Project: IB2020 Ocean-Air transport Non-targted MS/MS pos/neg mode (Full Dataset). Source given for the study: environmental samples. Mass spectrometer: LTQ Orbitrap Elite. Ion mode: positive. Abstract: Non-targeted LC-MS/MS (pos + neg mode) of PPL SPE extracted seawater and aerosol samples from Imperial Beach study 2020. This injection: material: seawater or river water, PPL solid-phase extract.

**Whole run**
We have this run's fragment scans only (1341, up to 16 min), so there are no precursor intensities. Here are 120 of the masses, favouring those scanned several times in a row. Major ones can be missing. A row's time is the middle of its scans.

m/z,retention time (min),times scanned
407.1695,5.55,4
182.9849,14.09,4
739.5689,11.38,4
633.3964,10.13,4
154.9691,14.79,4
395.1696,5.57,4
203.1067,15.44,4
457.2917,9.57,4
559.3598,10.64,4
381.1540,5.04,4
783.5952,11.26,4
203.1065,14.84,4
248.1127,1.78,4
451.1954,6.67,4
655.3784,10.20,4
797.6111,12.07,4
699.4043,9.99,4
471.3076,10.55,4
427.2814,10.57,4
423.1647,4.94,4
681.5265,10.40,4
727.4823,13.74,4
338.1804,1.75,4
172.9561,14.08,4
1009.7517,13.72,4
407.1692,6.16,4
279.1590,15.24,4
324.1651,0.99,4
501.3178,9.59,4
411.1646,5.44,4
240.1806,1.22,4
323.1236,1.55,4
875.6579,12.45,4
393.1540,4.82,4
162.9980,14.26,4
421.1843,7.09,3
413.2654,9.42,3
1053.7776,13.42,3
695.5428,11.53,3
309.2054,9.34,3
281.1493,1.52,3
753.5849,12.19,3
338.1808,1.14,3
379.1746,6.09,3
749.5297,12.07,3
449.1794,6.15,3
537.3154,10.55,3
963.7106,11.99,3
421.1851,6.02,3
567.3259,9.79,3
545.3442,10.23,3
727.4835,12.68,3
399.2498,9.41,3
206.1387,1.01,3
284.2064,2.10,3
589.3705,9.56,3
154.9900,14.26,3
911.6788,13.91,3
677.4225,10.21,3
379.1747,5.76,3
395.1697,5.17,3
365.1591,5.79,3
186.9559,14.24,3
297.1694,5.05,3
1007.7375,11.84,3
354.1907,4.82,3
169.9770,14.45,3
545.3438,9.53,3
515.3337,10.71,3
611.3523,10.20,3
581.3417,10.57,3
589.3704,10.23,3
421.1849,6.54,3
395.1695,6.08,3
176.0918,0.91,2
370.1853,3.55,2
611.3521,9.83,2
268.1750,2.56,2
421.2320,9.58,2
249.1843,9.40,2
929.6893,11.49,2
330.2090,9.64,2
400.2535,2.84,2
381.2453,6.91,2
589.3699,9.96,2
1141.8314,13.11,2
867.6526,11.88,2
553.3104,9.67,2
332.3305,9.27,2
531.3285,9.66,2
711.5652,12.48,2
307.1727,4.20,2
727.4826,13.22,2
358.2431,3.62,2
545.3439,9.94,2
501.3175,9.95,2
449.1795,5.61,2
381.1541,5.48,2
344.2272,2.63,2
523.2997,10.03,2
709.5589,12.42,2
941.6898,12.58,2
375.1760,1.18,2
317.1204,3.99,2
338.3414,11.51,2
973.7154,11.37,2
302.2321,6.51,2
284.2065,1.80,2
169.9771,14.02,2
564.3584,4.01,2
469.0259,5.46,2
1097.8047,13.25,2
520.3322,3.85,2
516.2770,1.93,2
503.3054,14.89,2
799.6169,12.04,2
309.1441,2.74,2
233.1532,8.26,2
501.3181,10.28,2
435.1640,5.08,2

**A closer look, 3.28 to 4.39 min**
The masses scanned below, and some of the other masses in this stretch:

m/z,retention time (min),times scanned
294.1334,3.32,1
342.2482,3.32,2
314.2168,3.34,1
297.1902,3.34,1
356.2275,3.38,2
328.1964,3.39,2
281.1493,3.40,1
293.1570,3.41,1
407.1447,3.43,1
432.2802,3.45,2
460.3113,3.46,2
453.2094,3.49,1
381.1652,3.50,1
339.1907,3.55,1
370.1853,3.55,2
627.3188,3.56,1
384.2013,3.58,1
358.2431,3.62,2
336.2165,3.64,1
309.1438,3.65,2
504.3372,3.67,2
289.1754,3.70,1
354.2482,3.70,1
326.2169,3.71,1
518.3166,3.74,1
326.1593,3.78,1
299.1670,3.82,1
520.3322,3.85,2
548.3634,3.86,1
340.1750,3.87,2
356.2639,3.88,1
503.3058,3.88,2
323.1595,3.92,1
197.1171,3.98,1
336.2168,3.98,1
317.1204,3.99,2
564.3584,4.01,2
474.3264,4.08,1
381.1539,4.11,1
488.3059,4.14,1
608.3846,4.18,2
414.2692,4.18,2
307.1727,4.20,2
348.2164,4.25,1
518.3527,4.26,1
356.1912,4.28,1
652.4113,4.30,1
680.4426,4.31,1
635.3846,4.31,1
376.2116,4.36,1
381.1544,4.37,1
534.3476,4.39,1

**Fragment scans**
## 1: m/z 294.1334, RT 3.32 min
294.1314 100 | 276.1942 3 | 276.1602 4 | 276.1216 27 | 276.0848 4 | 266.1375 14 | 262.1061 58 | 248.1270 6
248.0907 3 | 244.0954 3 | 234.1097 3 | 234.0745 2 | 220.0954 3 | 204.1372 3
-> Likely formula C15H19NO5 ([M+H]+, ion C15H20NO5+).
Assigned peaks:
294.1314 C15H20NO5+ (precursor)
276.1216 C15H18NO4+ (H2O lost)
266.1375 C14H20NO4+ (CO lost)
262.1061 C14H16NO4+ (CH4O lost)
248.1270 C14H18NO3+ (CH2O2 lost)
248.0907 C13H14NO4+ (C2H6O lost)
244.0954 C14H14NO3+
234.0745 C12H12NO4+ (C3H8O lost)
220.0954 C12H14NO3+ (C3H6O2 lost)
204.1372 C13H18NO+ (C2H2O4 lost)

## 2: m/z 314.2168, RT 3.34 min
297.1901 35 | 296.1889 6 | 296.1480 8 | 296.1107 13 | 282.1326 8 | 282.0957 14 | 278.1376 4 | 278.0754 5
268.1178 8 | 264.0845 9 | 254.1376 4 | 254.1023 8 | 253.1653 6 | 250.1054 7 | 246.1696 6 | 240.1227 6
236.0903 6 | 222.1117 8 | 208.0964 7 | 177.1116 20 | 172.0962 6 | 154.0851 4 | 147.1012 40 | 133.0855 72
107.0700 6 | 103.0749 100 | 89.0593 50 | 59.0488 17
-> Likely formula C13H28O7 ([M+NH4]+, ion C13H32NO7+).
Assigned peaks:
297.1901 C13H29O7+ (NH3 lost)
246.1696 C12H24NO4+
172.0962 C8H14NO3+
154.0851 C8H12NO2+
147.1012 C7H15O3+
133.0855 C6H13O3+
107.0700 C4H11O3+
103.0749 C5H11O2+
89.0593 C4H9O2+
59.0488 C3H7O+
Possible structures for C13H28O7 [M+NH4]+ (probability):
hexaethylene glycol monomethyl ether, COCCOCCOCCOCCOCCOCCO: 46%
something else: 54%

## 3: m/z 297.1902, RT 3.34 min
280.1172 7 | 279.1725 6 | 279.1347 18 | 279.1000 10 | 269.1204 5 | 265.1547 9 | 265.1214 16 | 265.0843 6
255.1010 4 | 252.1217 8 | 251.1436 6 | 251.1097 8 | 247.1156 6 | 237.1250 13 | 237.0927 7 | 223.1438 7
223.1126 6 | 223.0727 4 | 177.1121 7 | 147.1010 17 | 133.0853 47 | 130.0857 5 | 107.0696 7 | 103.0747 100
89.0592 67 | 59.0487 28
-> Elutes with scan 2, and the two masses fit one molecule, C13H28O7, as [M+NH4]+ there and [M+H]+ here. Without that clue: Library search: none. Ranked ion formulas (unconfirmed): C13H29O7+, score 0.43. Low-mass fragments fit 147.1010 C7H15O3+, 133.0853 C6H13O3+, 107.0696 C4H11O3+, 103.0747 C5H11O2+, 89.0592 C4H9O2+, 59.0487 C3H7O+. Commonly read as 133.0853 (polyethylene glycol unit), 89.0592 (polyethylene glycol unit), though other structures fit.

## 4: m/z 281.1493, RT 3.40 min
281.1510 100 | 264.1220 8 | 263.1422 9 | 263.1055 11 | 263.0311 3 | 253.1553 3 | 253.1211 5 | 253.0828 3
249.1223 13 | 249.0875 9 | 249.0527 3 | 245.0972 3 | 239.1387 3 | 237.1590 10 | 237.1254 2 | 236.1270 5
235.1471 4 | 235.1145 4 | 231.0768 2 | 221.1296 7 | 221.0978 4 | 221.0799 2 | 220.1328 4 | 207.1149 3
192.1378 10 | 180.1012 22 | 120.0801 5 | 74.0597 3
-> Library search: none. No formula scored well. Mass differences fit NH3 to 264.1220, CH4O to 249.1223, CO2 to 237.1590, CH3NO to 236.1270. Low-mass fragments fit 120.0801 C8H10N+, 74.0597 C3H8NO+. Commonly read as 120.0801 (phenylalanine immonium), though other structures fit.

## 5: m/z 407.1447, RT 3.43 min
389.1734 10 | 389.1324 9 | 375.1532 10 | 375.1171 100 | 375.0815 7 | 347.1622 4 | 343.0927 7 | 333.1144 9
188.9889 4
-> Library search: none. Ranked ion formulas (unconfirmed): C19H23N2O8+, score 0.56. The first would be C19H22N2O8 as [M+H]+. If C19H23N2O8+: assigned ions: 389.1324 C19H21N2O7+, 375.1171 C18H19N2O7+. Mass differences fit CH4O to 375.1171.

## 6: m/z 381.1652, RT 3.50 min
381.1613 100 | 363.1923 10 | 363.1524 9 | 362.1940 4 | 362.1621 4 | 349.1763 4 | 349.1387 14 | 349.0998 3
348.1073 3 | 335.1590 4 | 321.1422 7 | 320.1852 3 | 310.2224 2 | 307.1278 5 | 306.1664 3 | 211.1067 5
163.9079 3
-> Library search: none. No formula scored well. Mass differences fit H2O to 363.1524, CH4O to 349.1387, CH2O2 to 335.1590, C2H4O2 to 321.1422.

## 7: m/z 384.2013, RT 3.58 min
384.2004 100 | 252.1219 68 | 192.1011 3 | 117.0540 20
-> The ion is C19H30NO7+.
Assigned peaks:
384.2004 C19H30NO7+ (precursor)
252.1219 C13H18NO4+
192.1011 C11H14NO2+
117.0540 C5H9O3+

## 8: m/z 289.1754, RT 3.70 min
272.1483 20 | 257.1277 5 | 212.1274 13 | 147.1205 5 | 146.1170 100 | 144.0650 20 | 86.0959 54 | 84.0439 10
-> Likely formula C13H24N2O5 ([M+H]+, ion C13H25N2O5+). Likely class: Carboxylic acids and derivatives.
Assigned peaks:
272.1483 C13H22NO5+ (NH3 lost)
212.1274 C11H18NO3+ (C2H7NO2 lost)
146.1170 C7H16NO2+
144.0650 C6H10NO3+
86.0959 C5H12N+
84.0439 C4H6NO+
Possible structures for C13H24N2O5 [M+H]+ (probability):
COC(=O)C(N)CCC(=O)NC(CC(C)C)C(=O)OC (in silico): 13%
something else: 87%

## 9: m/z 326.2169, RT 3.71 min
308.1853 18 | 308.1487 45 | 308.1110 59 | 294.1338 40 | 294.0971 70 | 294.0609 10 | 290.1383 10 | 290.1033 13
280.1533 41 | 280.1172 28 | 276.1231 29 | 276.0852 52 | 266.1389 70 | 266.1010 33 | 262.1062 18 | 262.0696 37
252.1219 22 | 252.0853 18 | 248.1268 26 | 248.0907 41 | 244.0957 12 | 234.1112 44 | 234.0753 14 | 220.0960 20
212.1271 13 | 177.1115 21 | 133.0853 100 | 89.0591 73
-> Ion formula probably C14H32NO7+.

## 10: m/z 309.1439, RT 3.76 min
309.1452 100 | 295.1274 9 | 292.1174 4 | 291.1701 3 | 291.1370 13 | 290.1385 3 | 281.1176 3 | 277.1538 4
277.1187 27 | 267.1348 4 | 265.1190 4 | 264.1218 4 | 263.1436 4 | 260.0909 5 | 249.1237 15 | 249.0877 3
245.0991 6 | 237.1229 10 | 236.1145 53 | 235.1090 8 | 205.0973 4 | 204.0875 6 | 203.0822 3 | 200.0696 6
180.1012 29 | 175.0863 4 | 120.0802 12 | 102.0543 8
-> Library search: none. No formula scored well. Mass differences fit C5H7NO3 to 180.1012. Low-mass fragments fit 120.0802 C8H10N+, 102.0543 C4H8NO2+. Commonly read as 120.0802 (phenylalanine immonium), though other structures fit.

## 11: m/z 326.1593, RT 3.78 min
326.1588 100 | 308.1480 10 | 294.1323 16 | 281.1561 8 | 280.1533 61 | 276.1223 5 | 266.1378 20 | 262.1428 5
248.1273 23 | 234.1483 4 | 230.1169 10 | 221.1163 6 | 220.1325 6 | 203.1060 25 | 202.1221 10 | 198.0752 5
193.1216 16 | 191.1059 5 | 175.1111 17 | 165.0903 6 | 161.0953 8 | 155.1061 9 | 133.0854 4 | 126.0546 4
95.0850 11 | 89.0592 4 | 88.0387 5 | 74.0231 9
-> Likely formula C16H23NO6 ([M+H]+, ion C16H24NO6+).
Assigned peaks:
326.1588 C16H24NO6+ (precursor)
308.1480 C16H22NO5+ (H2O lost)
294.1323 C15H20NO5+ (CH4O lost)
280.1533 C15H22NO4+ (CH2O2 lost)
276.1223 C15H18NO4+
266.1378 C14H20NO4+ (C2H4O2 lost)
262.1428 C15H20NO3+ (CH2O2 + H2O lost)
248.1273 C14H18NO3+ (C2H6O3 lost)
234.1483 C14H20NO2+ (C2H4O4 lost)
230.1169 C14H16NO2+
221.1163 C13H17O3+
220.1325 C13H18NO2+
203.1060 C13H15O2+
202.1221 C13H16NO+
198.0752 C9H12NO4+
193.1216 C12H17O2+
191.1059 C12H15O2+
175.1111 C12H15O+
165.0903 C10H13O2+
161.0953 C11H13O+
155.1061 C9H15O2+
133.0854 C6H13O3+
126.0546 C6H8NO2+
95.0850 C7H11+
89.0592 C4H9O2+
88.0387 C3H6NO2+
74.0231 C2H4NO2+

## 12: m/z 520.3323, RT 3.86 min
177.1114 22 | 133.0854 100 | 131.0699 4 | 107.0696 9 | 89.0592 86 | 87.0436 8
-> C22H46O12, seen as [M+NH4]+. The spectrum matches undecaethylene glycol, OCCOCCOCCOCCOCCOCCOCCOCCOCCOCCOCCO (MSI level 2).
Assigned peaks:
177.1114 C8H17O4+
133.0854 C6H13O3+
131.0699 C6H11O3+
89.0592 C4H9O2+
87.0436 C4H7O2+

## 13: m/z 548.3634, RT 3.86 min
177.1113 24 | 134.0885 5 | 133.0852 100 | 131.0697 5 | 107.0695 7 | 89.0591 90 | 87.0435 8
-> Likely formula C24H50O12 ([M+NH4]+, ion C24H54NO12+). Likely class: Organooxygen compounds.
Assigned peaks:
177.1113 C8H17O4+
133.0852 C6H13O3+
131.0697 C6H11O3+
107.0695 C4H11O3+
89.0591 C4H9O2+
87.0435 C4H7O2+
Possible structures for C24H50O12 [M+NH4]+ (probability):
CCOCCOCCOCCOCCOCCOCCOCCOCCOCCOCCOCCO (in silico): 13%
something else: 87%

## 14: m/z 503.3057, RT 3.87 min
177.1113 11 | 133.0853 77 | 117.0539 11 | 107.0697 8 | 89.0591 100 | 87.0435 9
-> Comes out with scan 12, and together they fit one molecule, C22H46O12, as [M+NH4]+ there and [M+H]+ here. undecaethylene glycol, C22H46O12, [M+H]+, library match (level 2). SMILES OCCOCCOCCOCCOCCOCCOCCOCCOCCOCCOCCO. Class: Organic oxygen compounds / Organooxygen compounds.
Assigned peaks:
177.1113 C8H17O4+
133.0853 C6H13O3+
107.0697 C4H11O3+
89.0591 C4H9O2+
87.0435 C4H7O2+

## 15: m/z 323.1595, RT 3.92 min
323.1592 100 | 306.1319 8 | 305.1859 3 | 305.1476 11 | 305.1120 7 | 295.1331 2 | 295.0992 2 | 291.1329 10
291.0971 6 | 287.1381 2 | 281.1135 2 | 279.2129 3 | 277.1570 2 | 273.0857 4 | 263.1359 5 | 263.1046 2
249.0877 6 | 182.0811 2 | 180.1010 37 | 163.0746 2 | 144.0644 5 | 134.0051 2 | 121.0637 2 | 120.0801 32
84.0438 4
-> Likely formula C16H22N2O5 ([M+H]+, ion C16H23N2O5+). Likely class: Carboxylic acids and derivatives.
Assigned peaks:
323.1592 C16H23N2O5+ (precursor)
306.1319 C16H20NO5+ (NH3 lost)
305.1476 C16H21N2O4+ (H2O lost)
291.1329 C15H19N2O4+ (CH4O lost)
287.1381 C16H19N2O3+ (2 H2O lost)
182.0811 C9H12NO3+
180.1010 C10H14NO2+
163.0746 C10H11O2+
144.0644 C6H10NO3+
121.0637 C8H9O+
120.0801 C8H10N+
84.0438 C4H6NO+

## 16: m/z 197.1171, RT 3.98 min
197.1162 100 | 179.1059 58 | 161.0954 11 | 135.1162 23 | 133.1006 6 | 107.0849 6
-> Level 2: Loliolide | C11H16O3 | [M+H]+ | CC1(C)CC(O)CC2(C)OC(=O)C=C12.
Assigned peaks:
197.1162 C11H17O3+ (precursor)
179.1059 C11H15O2+ (H2O lost)
161.0954 C11H13O+ (2 H2O lost)
135.1162 C10H15+ (CH2O3 lost)
133.1006 C10H13+ (CH2O2 + H2O lost)
107.0849 C8H11+ (C3H6O3 lost)

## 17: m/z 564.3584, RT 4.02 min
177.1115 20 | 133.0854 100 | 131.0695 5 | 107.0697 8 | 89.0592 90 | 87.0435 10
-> Tentative: dodecaethylene glycol (C24H50O13, [M+NH4]+), OCCOCCOCCOCCOCCOCCOCCOCCOCCOCCOCCOCCO, or a close isomer. Compound class: Organooxygen compounds.
Assigned peaks:
177.1115 C8H17O4+
133.0854 C6H13O3+
131.0695 C6H11O3+
89.0592 C4H9O2+
87.0435 C4H7O2+

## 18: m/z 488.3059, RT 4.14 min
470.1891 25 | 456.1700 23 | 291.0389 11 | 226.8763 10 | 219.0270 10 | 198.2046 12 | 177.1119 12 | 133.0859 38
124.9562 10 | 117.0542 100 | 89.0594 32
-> Likely formula C21H42O11 ([M+NH4]+, ion C21H46NO11+). Likely class: Carboxylic acids and derivatives.
Assigned peaks:
177.1119 C8H17O4+
133.0859 C6H13O3+
117.0542 C5H9O3+
89.0594 C4H9O2+
Possible structures for C21H42O11 [M+NH4]+ (probability):
CCOCCOCCOCCOCCOCCOCCOCCOCCOCC(=O)OC: 40%
CCOC(=O)CCOCCOCCOCCOCCOCCOCCOCCOCCO: 25%
something else: 35%

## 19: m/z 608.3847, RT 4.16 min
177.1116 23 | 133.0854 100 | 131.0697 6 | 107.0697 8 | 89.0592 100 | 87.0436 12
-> [M+NH4]+ of C26H54O14. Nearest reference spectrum HO-PEG13-OH, C(COCCOCCOCCOCCO)OCCOCCOCCOCCOCCOCCOCCOCCO; the fit is partial, so an isomer is as likely.
Assigned peaks:
177.1116 C8H17O4+
133.0854 C6H13O3+
89.0592 C4H9O2+
87.0436 C4H7O2+

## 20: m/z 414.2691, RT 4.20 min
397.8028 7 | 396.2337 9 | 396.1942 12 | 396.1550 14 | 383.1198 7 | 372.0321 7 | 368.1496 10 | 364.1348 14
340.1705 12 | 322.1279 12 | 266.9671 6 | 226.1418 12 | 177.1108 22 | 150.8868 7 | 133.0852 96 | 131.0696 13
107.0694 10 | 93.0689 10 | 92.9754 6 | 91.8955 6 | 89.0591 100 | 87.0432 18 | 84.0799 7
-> The ion is C18H40NO9+.
Assigned peaks:
226.1418 C12H20NO3+
177.1108 C8H17O4+
133.0852 C6H13O3+
131.0696 C6H11O3+
107.0694 C4H11O3+
93.0689 C7H9+
89.0591 C4H9O2+
87.0432 C4H7O2+
Possible structures (probability):
C=COCCOCCOCCOCCOCCOCCOCCOCCO as [M+NH4]+: 45%
NCCOCCOCCOCCOCCOCCOCCOCCOCCO as [M+H]+: 21%
CCCC(=O)OCCOCCOCCOCCOCCOCCOCCO as [M+NH4]+: 4%
something else: 30%

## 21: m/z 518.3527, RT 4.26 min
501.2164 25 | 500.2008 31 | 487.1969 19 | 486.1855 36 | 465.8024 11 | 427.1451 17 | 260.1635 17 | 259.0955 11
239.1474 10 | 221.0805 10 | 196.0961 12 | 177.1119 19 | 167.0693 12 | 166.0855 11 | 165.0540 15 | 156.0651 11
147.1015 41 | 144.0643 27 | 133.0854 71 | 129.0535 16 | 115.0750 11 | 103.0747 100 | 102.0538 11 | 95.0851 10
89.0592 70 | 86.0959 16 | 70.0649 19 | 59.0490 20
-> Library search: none. No formula scored well. Low-mass fragments fit 166.0855 C9H12NO2+, 156.0651 C7H10NO3+, 144.0643 C6H10NO3+, 133.0854 C6H13O3+, 129.0535 C6H9O3+, 115.0750 C6H11O2+, 103.0747 C5H11O2+, 95.0851 C7H11+, 89.0592 C4H9O2+, 86.0959 C5H12N+, 70.0649 C4H8N+, 59.0490 C3H7O+. Commonly read as 133.0854 (polyethylene glycol unit), 89.0592 (polyethylene glycol unit), 86.0959 (leucine or isoleucine immonium), though other structures fit.

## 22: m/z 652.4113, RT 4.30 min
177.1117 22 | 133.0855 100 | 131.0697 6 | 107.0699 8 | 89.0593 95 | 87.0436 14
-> Formula C28H58O15, ion [M+NH4]+. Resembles HO-PEG14-OH (OCCOCCOCCOCCOCCOCCOCCOCCOCCOCCOCCOCCOCCOCCO) but not peak for peak; possibly an isomer.
Assigned peaks:
177.1117 C8H17O4+
133.0855 C6H13O3+
131.0697 C6H11O3+
89.0593 C4H9O2+
87.0436 C4H7O2+

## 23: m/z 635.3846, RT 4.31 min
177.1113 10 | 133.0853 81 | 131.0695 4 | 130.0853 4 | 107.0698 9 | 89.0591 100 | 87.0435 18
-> Appears at about the same time as scan 22, and the two masses fit one molecule, C28H58O15, as [M+NH4]+ there and [M+H]+ here. Likely HO-PEG14-OH, OCCOCCOCCOCCOCCOCCOCCOCCOCCOCCOCCOCCOCCOCCO (C28H58O15, [M+H]+). Likely class: Organooxygen compounds.
Assigned peaks:
177.1113 C8H17O4+
133.0853 C6H13O3+
131.0695 C6H11O3+
107.0698 C4H11O3+
89.0591 C4H9O2+
87.0435 C4H7O2+
Possible structures for C28H58O15 [M+H]+ (probability):
HO-PEG14-OH, OCCOCCOCCOCCOCCOCCOCCOCCOCCOCCOCCOCCOCCOCCO: 72%
something else: 28%

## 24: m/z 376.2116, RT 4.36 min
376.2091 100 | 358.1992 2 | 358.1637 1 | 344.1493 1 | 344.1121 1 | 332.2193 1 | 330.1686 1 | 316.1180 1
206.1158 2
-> The ion is C21H30NO5+.
Assigned peaks:
376.2091 C21H30NO5+ (precursor)
358.1992 C21H28NO4+ (H2O lost)
332.2193 C20H30NO3+ (CO2 lost)
330.1686 C19H24NO4+ (C2H6O lost)
206.1158 C12H16NO2+

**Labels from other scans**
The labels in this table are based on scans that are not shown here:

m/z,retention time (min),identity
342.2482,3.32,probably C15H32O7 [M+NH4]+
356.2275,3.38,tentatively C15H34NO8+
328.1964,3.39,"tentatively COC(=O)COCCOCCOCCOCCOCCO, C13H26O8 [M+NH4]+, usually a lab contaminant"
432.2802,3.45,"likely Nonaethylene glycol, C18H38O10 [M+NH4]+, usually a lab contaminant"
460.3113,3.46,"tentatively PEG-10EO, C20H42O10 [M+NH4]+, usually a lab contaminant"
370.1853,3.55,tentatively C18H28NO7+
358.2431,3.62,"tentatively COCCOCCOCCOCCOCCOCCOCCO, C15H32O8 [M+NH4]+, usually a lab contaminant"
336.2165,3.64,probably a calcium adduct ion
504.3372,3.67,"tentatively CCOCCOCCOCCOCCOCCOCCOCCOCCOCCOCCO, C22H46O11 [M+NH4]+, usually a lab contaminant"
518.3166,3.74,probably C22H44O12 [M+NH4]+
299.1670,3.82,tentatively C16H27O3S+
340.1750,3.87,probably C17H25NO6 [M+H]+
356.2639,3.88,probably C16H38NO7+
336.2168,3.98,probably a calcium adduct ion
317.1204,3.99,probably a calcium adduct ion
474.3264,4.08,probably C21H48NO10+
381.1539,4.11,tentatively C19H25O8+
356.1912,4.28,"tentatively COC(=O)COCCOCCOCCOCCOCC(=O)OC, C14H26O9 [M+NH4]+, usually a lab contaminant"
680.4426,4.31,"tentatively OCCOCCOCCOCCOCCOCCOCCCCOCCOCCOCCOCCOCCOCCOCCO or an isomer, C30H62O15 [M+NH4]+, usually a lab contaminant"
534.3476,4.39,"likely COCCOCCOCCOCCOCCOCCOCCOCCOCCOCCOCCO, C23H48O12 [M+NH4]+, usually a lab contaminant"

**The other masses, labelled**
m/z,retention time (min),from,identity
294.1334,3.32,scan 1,probably C15H19NO5 [M+H]+
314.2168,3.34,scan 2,probably C13H28O7 [M+NH4]+
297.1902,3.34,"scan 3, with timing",probably [M+H]+ of the molecule that gives 314.2168 (C13H28O7)
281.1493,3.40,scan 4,not assigned
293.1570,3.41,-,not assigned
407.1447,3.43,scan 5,not assigned
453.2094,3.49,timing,"probably [M+K]+ of the molecule that gives 432.2802 (likely Nonaethylene glycol), usually a lab contaminant"
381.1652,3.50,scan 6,not assigned
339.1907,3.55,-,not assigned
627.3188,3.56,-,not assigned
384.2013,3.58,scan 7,C19H30NO7+
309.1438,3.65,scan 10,not assigned
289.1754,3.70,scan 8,probably C13H24N2O5 [M+H]+
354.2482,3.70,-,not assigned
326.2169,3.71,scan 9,tentatively C14H32NO7+
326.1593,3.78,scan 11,probably C16H23NO6 [M+H]+
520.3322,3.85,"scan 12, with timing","probably [M+NH4]+ of the molecule that gives 503.3058 (putatively undecaethylene glycol), usually a lab contaminant"
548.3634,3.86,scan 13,"probably C24H50O12 [M+NH4]+, in a PEG-type series, so probably a contaminant"
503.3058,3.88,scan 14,"putatively undecaethylene glycol, C22H46O12 [M+H]+, usually a lab contaminant"
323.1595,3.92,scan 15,probably C16H22N2O5 [M+H]+
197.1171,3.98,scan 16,"putatively Loliolide, C11H16O3 [M+H]+"
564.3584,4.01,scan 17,"tentatively dodecaethylene glycol or an isomer, C24H50O13 [M+NH4]+, usually a lab contaminant"
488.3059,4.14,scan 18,probably C21H42O11 [M+NH4]+
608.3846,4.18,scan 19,"tentatively HO-PEG13-OH or an isomer, C26H54O14 [M+NH4]+, usually a lab contaminant"
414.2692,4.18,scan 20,C18H40NO9+
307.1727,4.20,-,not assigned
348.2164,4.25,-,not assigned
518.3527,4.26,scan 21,not assigned
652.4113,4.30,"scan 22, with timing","probably [M+NH4]+ of the molecule that gives 635.3846 (likely HO-PEG14-OH), usually a lab contaminant"
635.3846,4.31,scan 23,"likely HO-PEG14-OH, C28H58O15 [M+H]+, usually a lab contaminant"
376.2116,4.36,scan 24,C21H30NO5+
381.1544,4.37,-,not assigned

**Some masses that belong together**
- At 3.34 min, 2 masses probably come from one molecule, C13H28O7: 314.2168 [M+NH4]+ and 297.1902 [M+H]+.
- At 3.45 min, 2 masses probably come from one molecule, likely Nonaethylene glycol (C18H38O10), usually a lab contaminant: 432.2802 [M+NH4]+ and 453.2094 [M+K]+.
- At 3.88 min, 2 masses probably come from one molecule, putatively undecaethylene glycol (C22H46O12), usually a lab contaminant: 503.3058 [M+H]+ and 520.3322 [M+NH4]+.
- At 4.31 min, 2 masses probably come from one molecule, likely HO-PEG14-OH (C28H58O15), usually a lab contaminant: 635.3846 [M+H]+ and 652.4113 [M+NH4]+.